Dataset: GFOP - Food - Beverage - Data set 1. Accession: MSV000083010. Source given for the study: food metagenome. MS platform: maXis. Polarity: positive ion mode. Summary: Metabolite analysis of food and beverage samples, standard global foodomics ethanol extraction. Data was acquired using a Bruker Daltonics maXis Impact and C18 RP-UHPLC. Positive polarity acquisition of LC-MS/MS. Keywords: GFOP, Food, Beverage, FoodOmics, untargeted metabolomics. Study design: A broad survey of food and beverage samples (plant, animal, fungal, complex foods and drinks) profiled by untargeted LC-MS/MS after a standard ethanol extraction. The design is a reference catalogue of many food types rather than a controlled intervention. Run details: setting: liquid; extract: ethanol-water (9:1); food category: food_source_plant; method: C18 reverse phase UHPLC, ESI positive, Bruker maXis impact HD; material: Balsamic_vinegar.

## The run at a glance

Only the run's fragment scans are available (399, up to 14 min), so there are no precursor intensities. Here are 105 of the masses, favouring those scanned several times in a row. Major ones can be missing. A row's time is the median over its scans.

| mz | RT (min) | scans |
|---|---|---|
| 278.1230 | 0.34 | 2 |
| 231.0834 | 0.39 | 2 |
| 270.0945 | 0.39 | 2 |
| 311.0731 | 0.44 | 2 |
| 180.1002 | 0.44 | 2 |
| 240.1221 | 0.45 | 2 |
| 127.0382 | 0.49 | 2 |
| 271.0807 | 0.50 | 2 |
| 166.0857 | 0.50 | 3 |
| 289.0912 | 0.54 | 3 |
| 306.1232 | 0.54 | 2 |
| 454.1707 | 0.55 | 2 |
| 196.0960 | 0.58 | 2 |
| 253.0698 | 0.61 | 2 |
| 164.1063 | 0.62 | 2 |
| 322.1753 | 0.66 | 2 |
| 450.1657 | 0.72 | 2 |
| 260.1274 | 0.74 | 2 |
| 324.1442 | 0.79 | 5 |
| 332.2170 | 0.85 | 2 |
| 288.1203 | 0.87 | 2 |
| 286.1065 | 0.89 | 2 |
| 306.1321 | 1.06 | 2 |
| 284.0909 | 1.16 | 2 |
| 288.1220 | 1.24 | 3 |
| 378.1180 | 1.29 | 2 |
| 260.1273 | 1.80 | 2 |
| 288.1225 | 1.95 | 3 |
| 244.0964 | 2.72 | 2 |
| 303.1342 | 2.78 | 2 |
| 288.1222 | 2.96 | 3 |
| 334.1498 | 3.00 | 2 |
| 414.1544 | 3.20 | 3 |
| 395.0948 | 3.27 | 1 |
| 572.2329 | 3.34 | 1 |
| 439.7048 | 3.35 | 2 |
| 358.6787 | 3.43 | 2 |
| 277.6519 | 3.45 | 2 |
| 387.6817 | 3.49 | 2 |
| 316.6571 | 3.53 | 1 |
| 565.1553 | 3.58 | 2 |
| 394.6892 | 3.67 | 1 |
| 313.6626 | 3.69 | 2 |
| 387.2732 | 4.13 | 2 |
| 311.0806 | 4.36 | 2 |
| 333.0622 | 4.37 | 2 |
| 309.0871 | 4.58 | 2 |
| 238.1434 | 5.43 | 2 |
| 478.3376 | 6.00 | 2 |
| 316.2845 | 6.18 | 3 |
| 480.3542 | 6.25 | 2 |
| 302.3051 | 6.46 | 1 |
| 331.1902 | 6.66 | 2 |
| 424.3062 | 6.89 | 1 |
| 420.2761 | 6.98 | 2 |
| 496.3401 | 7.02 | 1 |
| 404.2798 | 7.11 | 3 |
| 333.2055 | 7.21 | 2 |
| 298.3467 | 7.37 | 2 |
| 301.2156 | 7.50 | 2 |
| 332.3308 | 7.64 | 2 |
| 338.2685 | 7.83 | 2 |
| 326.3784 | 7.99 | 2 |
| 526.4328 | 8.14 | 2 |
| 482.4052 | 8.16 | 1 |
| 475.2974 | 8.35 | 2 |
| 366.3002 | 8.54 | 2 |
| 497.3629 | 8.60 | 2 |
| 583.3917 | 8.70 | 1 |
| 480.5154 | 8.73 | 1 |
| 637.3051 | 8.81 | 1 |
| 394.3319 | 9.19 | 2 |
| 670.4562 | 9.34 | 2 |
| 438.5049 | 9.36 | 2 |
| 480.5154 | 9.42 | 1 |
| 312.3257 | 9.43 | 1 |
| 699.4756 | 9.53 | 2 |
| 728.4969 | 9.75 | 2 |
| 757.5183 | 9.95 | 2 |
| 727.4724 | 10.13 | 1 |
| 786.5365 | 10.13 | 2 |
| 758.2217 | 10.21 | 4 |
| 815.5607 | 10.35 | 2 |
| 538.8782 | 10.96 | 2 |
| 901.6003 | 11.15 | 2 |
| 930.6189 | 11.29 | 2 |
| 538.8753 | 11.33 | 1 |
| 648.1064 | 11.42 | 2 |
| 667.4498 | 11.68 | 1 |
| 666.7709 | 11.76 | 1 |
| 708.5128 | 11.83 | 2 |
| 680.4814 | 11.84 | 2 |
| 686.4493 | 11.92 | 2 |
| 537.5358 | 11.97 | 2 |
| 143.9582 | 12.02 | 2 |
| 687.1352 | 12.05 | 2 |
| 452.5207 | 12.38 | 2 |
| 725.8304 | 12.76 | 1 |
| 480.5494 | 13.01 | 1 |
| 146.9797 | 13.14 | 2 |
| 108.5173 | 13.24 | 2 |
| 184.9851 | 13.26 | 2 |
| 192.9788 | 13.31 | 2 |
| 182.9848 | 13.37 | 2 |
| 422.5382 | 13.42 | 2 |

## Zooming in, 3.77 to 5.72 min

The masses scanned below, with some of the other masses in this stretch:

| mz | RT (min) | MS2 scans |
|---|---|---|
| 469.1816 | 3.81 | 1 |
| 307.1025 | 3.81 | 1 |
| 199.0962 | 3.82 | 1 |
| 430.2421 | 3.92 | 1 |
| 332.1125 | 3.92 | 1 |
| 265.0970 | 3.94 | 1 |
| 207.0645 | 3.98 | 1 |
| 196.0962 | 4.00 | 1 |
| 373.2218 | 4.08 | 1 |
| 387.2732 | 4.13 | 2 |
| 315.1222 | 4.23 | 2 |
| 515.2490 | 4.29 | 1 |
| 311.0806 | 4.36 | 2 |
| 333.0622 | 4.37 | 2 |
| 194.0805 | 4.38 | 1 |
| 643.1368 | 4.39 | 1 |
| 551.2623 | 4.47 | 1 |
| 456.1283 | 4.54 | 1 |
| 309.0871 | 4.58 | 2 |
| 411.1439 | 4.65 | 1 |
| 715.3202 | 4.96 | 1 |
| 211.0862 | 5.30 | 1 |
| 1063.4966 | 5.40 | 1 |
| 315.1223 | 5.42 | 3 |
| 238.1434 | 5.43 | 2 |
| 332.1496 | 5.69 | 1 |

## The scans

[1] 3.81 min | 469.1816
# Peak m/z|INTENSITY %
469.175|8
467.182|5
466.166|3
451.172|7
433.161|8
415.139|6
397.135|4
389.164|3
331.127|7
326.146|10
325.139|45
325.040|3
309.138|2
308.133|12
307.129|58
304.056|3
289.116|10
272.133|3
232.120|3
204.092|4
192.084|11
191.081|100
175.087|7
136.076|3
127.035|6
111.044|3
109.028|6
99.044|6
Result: Tentative composition C21H29N2O10+.
Peak assignments:
- m/z 99.044 C5H7O2+
- m/z 109.028 C6H5O2+
- m/z 191.081 C10H11N2O2+
- m/z 289.116 C15H17N2O4+ (loss of C6H12O6)
- m/z 307.129 C15H19N2O5+ (loss of C6H10O5)
- m/z 325.139 C15H21N2O6+ (loss of C6H8O4)
- m/z 326.146 C15H22N2O6+•
- m/z 331.127 C17H19N2O5+ (loss of C4H10O5)
- m/z 433.161 C21H25N2O8+ (loss of 2 H2O)
- m/z 451.172 C21H27N2O9+ (loss of H2O)
- m/z 469.175 precursor

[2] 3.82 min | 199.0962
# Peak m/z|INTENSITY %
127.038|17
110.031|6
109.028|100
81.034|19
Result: C10H15O4+; most likely C10H14O4 as [M+H]+. No structure assigned.
Peak assignments:
- m/z 81.034 C5H5O+ (loss of C5H10O3)
- m/z 109.028 C6H5O2+ (loss of C4H10O2)
- m/z 127.038 C6H7O3+ (loss of C4H8O)

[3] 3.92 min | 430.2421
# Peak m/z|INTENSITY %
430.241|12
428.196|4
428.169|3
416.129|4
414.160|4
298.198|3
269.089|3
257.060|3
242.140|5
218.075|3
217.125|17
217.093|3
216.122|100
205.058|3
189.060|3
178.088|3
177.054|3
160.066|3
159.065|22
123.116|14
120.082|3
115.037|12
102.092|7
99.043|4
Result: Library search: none. No confident formula. Small ions: 123.116 C9H15+, 102.092 C5H12NO+.

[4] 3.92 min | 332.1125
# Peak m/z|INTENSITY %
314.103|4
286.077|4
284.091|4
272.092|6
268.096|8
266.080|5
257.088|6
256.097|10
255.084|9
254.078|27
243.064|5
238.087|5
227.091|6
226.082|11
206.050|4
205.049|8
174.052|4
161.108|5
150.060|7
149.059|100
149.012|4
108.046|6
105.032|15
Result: Tentative composition C17H18NO6+.
Peak assignments:
- m/z 149.059 C9H9O2+ (loss of C8H9NO4)
- m/z 205.049 C11H9O4+ (loss of C6H9NO2)
- m/z 226.082 C11H14O5+•
- m/z 227.091 C11H15O5+ (loss of C6H3NO)
- m/z 243.064 C14H11O4+ (loss of C3H7NO2)
- m/z 254.078 C12H14O6+•
- m/z 256.097 C15H14NO3+ (loss of C2H4O3)
- m/z 266.080 C16H12NO3+
- m/z 268.096 C16H14NO3+ (loss of CH2O2 + H2O)
- m/z 272.092 C15H14NO4+ (loss of C2H4O2)
- m/z 284.091 C16H14NO4+ (loss of CH4O2)
- m/z 314.103 C17H16NO5+ (loss of H2O)

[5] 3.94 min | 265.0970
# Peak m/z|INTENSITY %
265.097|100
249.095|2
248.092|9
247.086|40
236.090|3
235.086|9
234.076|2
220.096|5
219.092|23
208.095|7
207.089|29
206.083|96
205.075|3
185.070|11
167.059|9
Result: [M+H]+ of C16H12N2O2, probably Perlolyrine, OCc1ccc(-c2nccc3c2[nH]c2ccccc23)o1.
Possible structures for C16H12N2O2 [M+H]+ (probability):
- Perlolyrine, OCc1ccc(-c2nccc3c2[nH]c2ccccc23)o1 74%
- something else 26%
Peak assignments:
- m/z 167.059 C11H7N2+ (piece *c1nccc2c1[nH]c1ccccc12)
- m/z 185.070 C11H9N2O+ (loss of C5H4O)
- m/z 206.083 C14H10N2+•
- m/z 219.092 C15H11N2+ (loss of CH2O2)
- m/z 235.086 C15H11N2O+ (loss of CH2O)
- m/z 247.086 C16H11N2O+ (loss of H2O)
- m/z 265.097 precursor

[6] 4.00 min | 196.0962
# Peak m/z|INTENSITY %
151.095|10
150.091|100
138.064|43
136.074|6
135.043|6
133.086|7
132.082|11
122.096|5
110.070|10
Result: Tentative composition C10H14NO3+. The call may need more than this one scan.
Peak assignments:
- m/z 122.096 C8H12N+ (loss of C2H2O3)
- m/z 135.043 C8H7O2+ (loss of C2H7NO)
- m/z 136.074 C8H10NO+ (loss of C2H4O2)
- m/z 150.091 C9H12NO+ (loss of CH2O2)

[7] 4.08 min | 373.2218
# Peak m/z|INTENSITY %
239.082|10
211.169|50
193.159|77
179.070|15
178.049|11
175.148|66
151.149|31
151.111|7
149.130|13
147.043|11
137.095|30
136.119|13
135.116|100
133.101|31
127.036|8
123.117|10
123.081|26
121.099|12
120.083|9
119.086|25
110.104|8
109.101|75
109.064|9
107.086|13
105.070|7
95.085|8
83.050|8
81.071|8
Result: C19H33O7+; most likely C19H32O7 as [M+H]+. No structure assigned.
Possible structures for C19H32O7 [M+H]+ (probability):
- CC1=CC(=O)CC(C)(C)C1CCC(C)OC1OC(CO)C(O)C(O)C1O 12%
- something else 88%
Peak assignments:
- m/z 95.085 C7H11+
- m/z 105.070 C8H9+
- m/z 107.086 C8H11+
- m/z 109.064 C7H9O+
- m/z 109.101 C8H13+
- m/z 119.086 C9H11+
- m/z 123.081 C8H11O+
- m/z 123.117 C9H15+
- m/z 133.101 C10H13+
- m/z 135.116 C10H15+
- m/z 137.095 C9H13O+
- m/z 147.043 C9H7O2+
- m/z 151.111 C10H15O+
- m/z 175.148 C13H19+ (loss of C6H14O7)
- m/z 179.070 C10H11O3+
- m/z 193.159 C13H21O+ (loss of C6H12O6)
- m/z 211.169 C13H23O2+ (loss of C6H10O5)

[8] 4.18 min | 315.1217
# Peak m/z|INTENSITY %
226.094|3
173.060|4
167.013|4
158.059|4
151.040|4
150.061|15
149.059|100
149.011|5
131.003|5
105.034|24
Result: [M+H]+ of C18H18O5, probably Diethylene glycol dibenzoate, O=C(OCCOCCOC(=O)c1ccccc1)c1ccccc1. A better scan would help confirm this.
Possible structures for C18H18O5 [M+H]+ (probability):
- Diethylene glycol dibenzoate, O=C(OCCOCCOC(=O)c1ccccc1)c1ccccc1 77%
- something else 23%
Peak assignments:
- m/z 149.059 C9H9O2+ (piece *CCOC(=O)c1ccccc1)

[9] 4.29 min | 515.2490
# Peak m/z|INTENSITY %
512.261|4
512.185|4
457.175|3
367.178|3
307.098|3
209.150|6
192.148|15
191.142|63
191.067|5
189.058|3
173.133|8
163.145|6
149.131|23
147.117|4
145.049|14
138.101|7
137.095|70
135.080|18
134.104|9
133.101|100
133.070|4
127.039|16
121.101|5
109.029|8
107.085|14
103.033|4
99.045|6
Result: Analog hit: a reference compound | CC1=C(C=CC(C)OC2OC(CO)C(O)C(O)C2OC2OCC(O)(CO)C2O)C(C)(C)CC(=O)C1 | [M+H]+ | delta +12.0000 | +C. (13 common, 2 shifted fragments) So [M+H]+ of C25H38O11. The formula is firmer than the structure.
Peak assignments:
- m/z 107.085 C8H11+
- m/z 121.101 C9H13+
- m/z 133.101 C10H13+
- m/z 135.080 C9H11O+
- m/z 137.095 C9H13O+
- m/z 145.049 C6H9O4+
- m/z 149.131 C11H17+
- m/z 191.142 C13H19O+

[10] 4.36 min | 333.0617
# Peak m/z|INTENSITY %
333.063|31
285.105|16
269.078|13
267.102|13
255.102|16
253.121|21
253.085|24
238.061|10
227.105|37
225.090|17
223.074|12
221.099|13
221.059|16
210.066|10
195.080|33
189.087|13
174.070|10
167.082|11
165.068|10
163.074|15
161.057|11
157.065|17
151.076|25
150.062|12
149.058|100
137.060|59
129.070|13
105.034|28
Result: Composition C12H14N4NaO4S+; not identified further. This ion alone may not settle the call.

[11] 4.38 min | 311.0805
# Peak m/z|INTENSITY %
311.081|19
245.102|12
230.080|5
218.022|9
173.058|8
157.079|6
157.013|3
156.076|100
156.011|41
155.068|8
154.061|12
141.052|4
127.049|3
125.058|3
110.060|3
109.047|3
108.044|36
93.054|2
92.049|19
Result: [M+H]+ of C12H14N4O4S, probably Sulfadimethoxine, COc1cc(NS(=O)(=O)c2ccc(N)cc2)nc(OC)n1.
Possible structures for C12H14N4O4S [M+H]+ (probability):
- Sulfadimethoxine, COc1cc(NS(=O)(=O)c2ccc(N)cc2)nc(OC)n1 79%
- sulphamoprine, COc1cc(OC)nc(NS(=O)(=O)c2ccc(N)cc2)n1 9%
- Sulfadoxine, COc1ncnc(NS(=O)(=O)c2ccc(N)cc2)c1OC 5%
- something else 7%
Peak assignments:
- m/z 92.049 C6H6N+ (piece *c1ccc(N)cc1)
- m/z 108.044 C6H6NO+
- m/z 154.061 C6H8N3O2+ (piece *Nc1cc(OC)nc(OC)n1)
- m/z 156.011 C6H6NO2S+ (piece *S(=O)(=O)c1ccc(N)cc1)
- m/z 156.076 C6H10N3O2+ (piece *Nc1cc(OC)nc(OC)n1)
- m/z 218.022 C6H8N3O4S+ (piece *S(=O)(=O)Nc1cc(OC)nc(OC)n1)
- m/z 245.102 C12H13N4O2+ (loss of H2O2S)
- m/z 311.081 precursor

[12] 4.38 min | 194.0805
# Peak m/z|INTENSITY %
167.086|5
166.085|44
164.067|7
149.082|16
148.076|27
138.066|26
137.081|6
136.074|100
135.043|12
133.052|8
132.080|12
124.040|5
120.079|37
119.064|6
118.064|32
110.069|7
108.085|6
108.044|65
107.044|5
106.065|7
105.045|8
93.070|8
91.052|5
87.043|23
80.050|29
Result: Composition C10H12NO3+; not identified further.
Peak assignments:
- m/z 80.050 C5H6N+ (loss of C5H6O3)
- m/z 93.070 C7H9+ (loss of C3H3NO3)
- m/z 106.065 C7H8N+ (loss of C3H4O3)
- m/z 108.044 C6H6NO+ (loss of C4H6O2)
- m/z 118.064 C8H8N+ (loss of C2H4O3)
- m/z 120.079 C8H10N+ (loss of C2H2O3)
- m/z 132.080 C9H10N+ (loss of CH2O3)
- m/z 135.043 C8H7O2+ (loss of C2H5NO)
- m/z 136.074 C8H10NO+ (loss of C2H2O2)
- m/z 148.076 C9H10NO+ (loss of CH2O2)
- m/z 149.082 C9H11NO+•
- m/z 166.085 C9H12NO2+ (loss of CO)

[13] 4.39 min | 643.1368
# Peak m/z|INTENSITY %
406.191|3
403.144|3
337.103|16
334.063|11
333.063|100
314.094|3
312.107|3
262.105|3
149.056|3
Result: Appears at about the same time as scan 11, and the two masses fit one molecule, C12H14N4O4S, as [M+H]+ there and [2M+Na]+ here. That would make the ion C24H28N8NaO8S2+.

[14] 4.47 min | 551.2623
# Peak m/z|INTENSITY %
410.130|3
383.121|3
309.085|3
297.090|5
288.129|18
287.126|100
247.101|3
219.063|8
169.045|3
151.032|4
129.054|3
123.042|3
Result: Tentative composition C30H40NaO8+.
Peak assignments:
- m/z 219.063 C10H12NaO4+
- m/z 297.090 C21H13O2+

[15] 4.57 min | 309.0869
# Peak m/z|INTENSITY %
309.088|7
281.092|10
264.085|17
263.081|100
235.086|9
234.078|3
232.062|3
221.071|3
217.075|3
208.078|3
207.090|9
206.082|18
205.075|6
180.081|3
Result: [M+H]+ of C17H12N2O4, probably Flazin, O=C(O)c1cc2c([nH]c3ccccc32)c(-c2ccc(CO)o2)n1.
Possible structures for C17H12N2O4 [M+H]+ (probability):
- Flazin, O=C(O)c1cc2c([nH]c3ccccc32)c(-c2ccc(CO)o2)n1 81%
- something else 19%
Peak assignments:
- m/z 205.075 C14H9N2+ (loss of C3H4O4)
- m/z 206.082 C14H10N2+•
- m/z 207.090 C14H11N2+ (loss of C3H2O4)
- m/z 235.086 C15H11N2O+ (loss of C2H2O3)
- m/z 263.081 C16H11N2O2+ (loss of CH2O2)
- m/z 281.092 C16H13N2O3+ (loss of CO)
- m/z 309.088 precursor

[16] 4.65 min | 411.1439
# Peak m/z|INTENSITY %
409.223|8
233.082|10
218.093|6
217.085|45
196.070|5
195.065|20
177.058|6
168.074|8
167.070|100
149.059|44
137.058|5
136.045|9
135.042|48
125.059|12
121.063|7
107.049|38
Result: Tentative composition C23H23O7+.
Peak assignments:
- m/z 107.049 C7H7O+
- m/z 125.059 C7H9O2+
- m/z 149.059 C9H9O2+
- m/z 167.070 C9H11O3+
- m/z 195.065 C10H11O4+
- m/z 217.085 C13H13O3+ (loss of C10H10O4)

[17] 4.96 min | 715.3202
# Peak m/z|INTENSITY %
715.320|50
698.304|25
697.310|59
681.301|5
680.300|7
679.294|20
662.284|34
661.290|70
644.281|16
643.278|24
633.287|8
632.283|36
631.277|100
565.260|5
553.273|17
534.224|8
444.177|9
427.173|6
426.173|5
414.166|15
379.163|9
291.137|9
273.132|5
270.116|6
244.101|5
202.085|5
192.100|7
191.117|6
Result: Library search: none. Formula candidates: C40H47N2O10+, score 0.39. Precursor loses H2O to 697.310.

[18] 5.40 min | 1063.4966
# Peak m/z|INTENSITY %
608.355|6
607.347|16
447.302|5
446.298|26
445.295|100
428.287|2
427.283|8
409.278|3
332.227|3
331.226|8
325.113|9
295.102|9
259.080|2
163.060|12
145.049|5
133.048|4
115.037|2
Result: C50H79O24+; most likely C50H78O24 as [M+H]+. No structure assigned.
Peak assignments:
- m/z 145.049 C6H9O4+
- m/z 163.060 C6H11O5+
- m/z 295.102 C11H19O9+
- m/z 325.113 C12H21O10+
- m/z 331.226 C21H31O3+
- m/z 427.283 C27H39O4+
- m/z 445.295 C27H41O5+
- m/z 607.347 C33H51O10+

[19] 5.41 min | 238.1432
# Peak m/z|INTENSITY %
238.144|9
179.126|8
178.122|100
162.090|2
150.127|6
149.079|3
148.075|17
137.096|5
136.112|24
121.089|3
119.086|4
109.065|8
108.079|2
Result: C13H20NO3+; most likely C13H19NO3 as [M+H]+. No structure assigned.
Peak assignments:
- m/z 109.065 C7H9O+ (loss of C6H11NO2)
- m/z 136.112 C9H14N+ (loss of C4H6O3)
- m/z 137.096 C9H13O+ (loss of C4H7NO2)
- m/z 148.075 C9H10NO+ (loss of C4H10O2)
- m/z 150.127 C10H16N+ (loss of C3H4O3)
- m/z 178.122 C11H16NO+ (loss of C2H4O2)
- m/z 238.144 precursor

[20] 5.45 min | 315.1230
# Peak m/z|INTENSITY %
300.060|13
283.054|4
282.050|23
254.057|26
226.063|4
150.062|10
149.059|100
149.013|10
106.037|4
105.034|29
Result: [M+H]+ of C18H18O5, probably Diethylene glycol dibenzoate, O=C(OCCOCCOC(=O)c1ccccc1)c1ccccc1.
Possible structures for C18H18O5 [M+H]+ (probability):
- Diethylene glycol dibenzoate, O=C(OCCOCCOC(=O)c1ccccc1)c1ccccc1 76%
- something else 24%
Peak assignments:
- m/z 105.034 C7H5O+ benzoyl
- m/z 149.059 C9H9O2+ (piece *CCOC(=O)c1ccccc1)
- m/z 254.057 C15H10O4+•

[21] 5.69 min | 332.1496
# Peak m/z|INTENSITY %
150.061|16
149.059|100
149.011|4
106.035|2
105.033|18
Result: [M+NH4]+ of C18H18O5; probably Diethylene glycol dibenzoate, O=C(OCCOCCOC(=O)c1ccccc1)c1ccccc1 or a near isomer. Class: Benzene and substituted derivatives.
Possible structures for C18H18O5 [M+NH4]+ (probability):
- Diethylene glycol dibenzoate, O=C(OCCOCCOC(=O)c1ccccc1)c1ccccc1 49%
- something else 51%
Peak assignments:
- m/z 105.033 C7H5O+
- m/z 149.059 C9H9O2+ (loss of C9H13NO3)

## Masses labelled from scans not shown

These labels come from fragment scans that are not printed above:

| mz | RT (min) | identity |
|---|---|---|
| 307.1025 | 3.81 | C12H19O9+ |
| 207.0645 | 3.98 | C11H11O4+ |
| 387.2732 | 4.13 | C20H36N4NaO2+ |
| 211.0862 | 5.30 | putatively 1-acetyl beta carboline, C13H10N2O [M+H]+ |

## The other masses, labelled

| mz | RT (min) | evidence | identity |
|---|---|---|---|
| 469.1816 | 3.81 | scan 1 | tentatively C21H29N2O10+ |
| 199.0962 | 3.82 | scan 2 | probably C10H14O4 [M+H]+ |
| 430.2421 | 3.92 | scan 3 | unassigned |
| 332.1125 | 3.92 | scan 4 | tentatively C17H18NO6+ |
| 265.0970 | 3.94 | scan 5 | likely Perlolyrine, C16H12N2O2 [M+H]+ |
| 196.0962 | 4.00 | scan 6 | tentatively C10H14NO3+ |
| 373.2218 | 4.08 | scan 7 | probably C19H32O7 [M+H]+ |
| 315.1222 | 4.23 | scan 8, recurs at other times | likely Diethylene glycol dibenzoate, C18H18O5 [M+H]+, usually a lab contaminant (perhaps background, or a peak's tail) |
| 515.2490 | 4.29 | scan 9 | probably C25H38O11 [M+H]+ |
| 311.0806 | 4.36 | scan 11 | likely Sulfadimethoxine, C12H14N4O4S [M+H]+, often an added standard |
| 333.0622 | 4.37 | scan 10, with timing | probably [M+Na]+ of the molecule that gives 311.0806 (likely Sulfadimethoxine), often an added standard |
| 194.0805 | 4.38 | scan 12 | C10H12NO3+ |
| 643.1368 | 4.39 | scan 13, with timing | probably [2M+Na]+ of the molecule that gives 311.0806 (likely Sulfadimethoxine), often an added standard |
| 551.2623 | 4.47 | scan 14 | tentatively C30H40NaO8+ |
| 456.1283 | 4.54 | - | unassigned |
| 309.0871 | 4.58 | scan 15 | likely Flazin, C17H12N2O4 [M+H]+ |
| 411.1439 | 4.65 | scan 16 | tentatively C23H23O7+ |
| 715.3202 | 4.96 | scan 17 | unassigned |
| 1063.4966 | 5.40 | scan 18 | probably C50H78O24 [M+H]+ |
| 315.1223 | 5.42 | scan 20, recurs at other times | likely Diethylene glycol dibenzoate, C18H18O5 [M+H]+, usually a lab contaminant (perhaps background, or a peak's tail) |
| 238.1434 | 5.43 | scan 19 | probably C13H19NO3 [M+H]+ |
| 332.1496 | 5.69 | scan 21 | likely Diethylene glycol dibenzoate or an isomer, C18H18O5 [M+NH4]+, usually a lab contaminant |

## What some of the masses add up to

- At 4.36 min, 3 masses probably come from one molecule, likely Sulfadimethoxine (C12H14N4O4S), often an added standard: 311.0806 [M+H]+, 333.0622 [M+Na]+ and 643.1368 [2M+Na]+.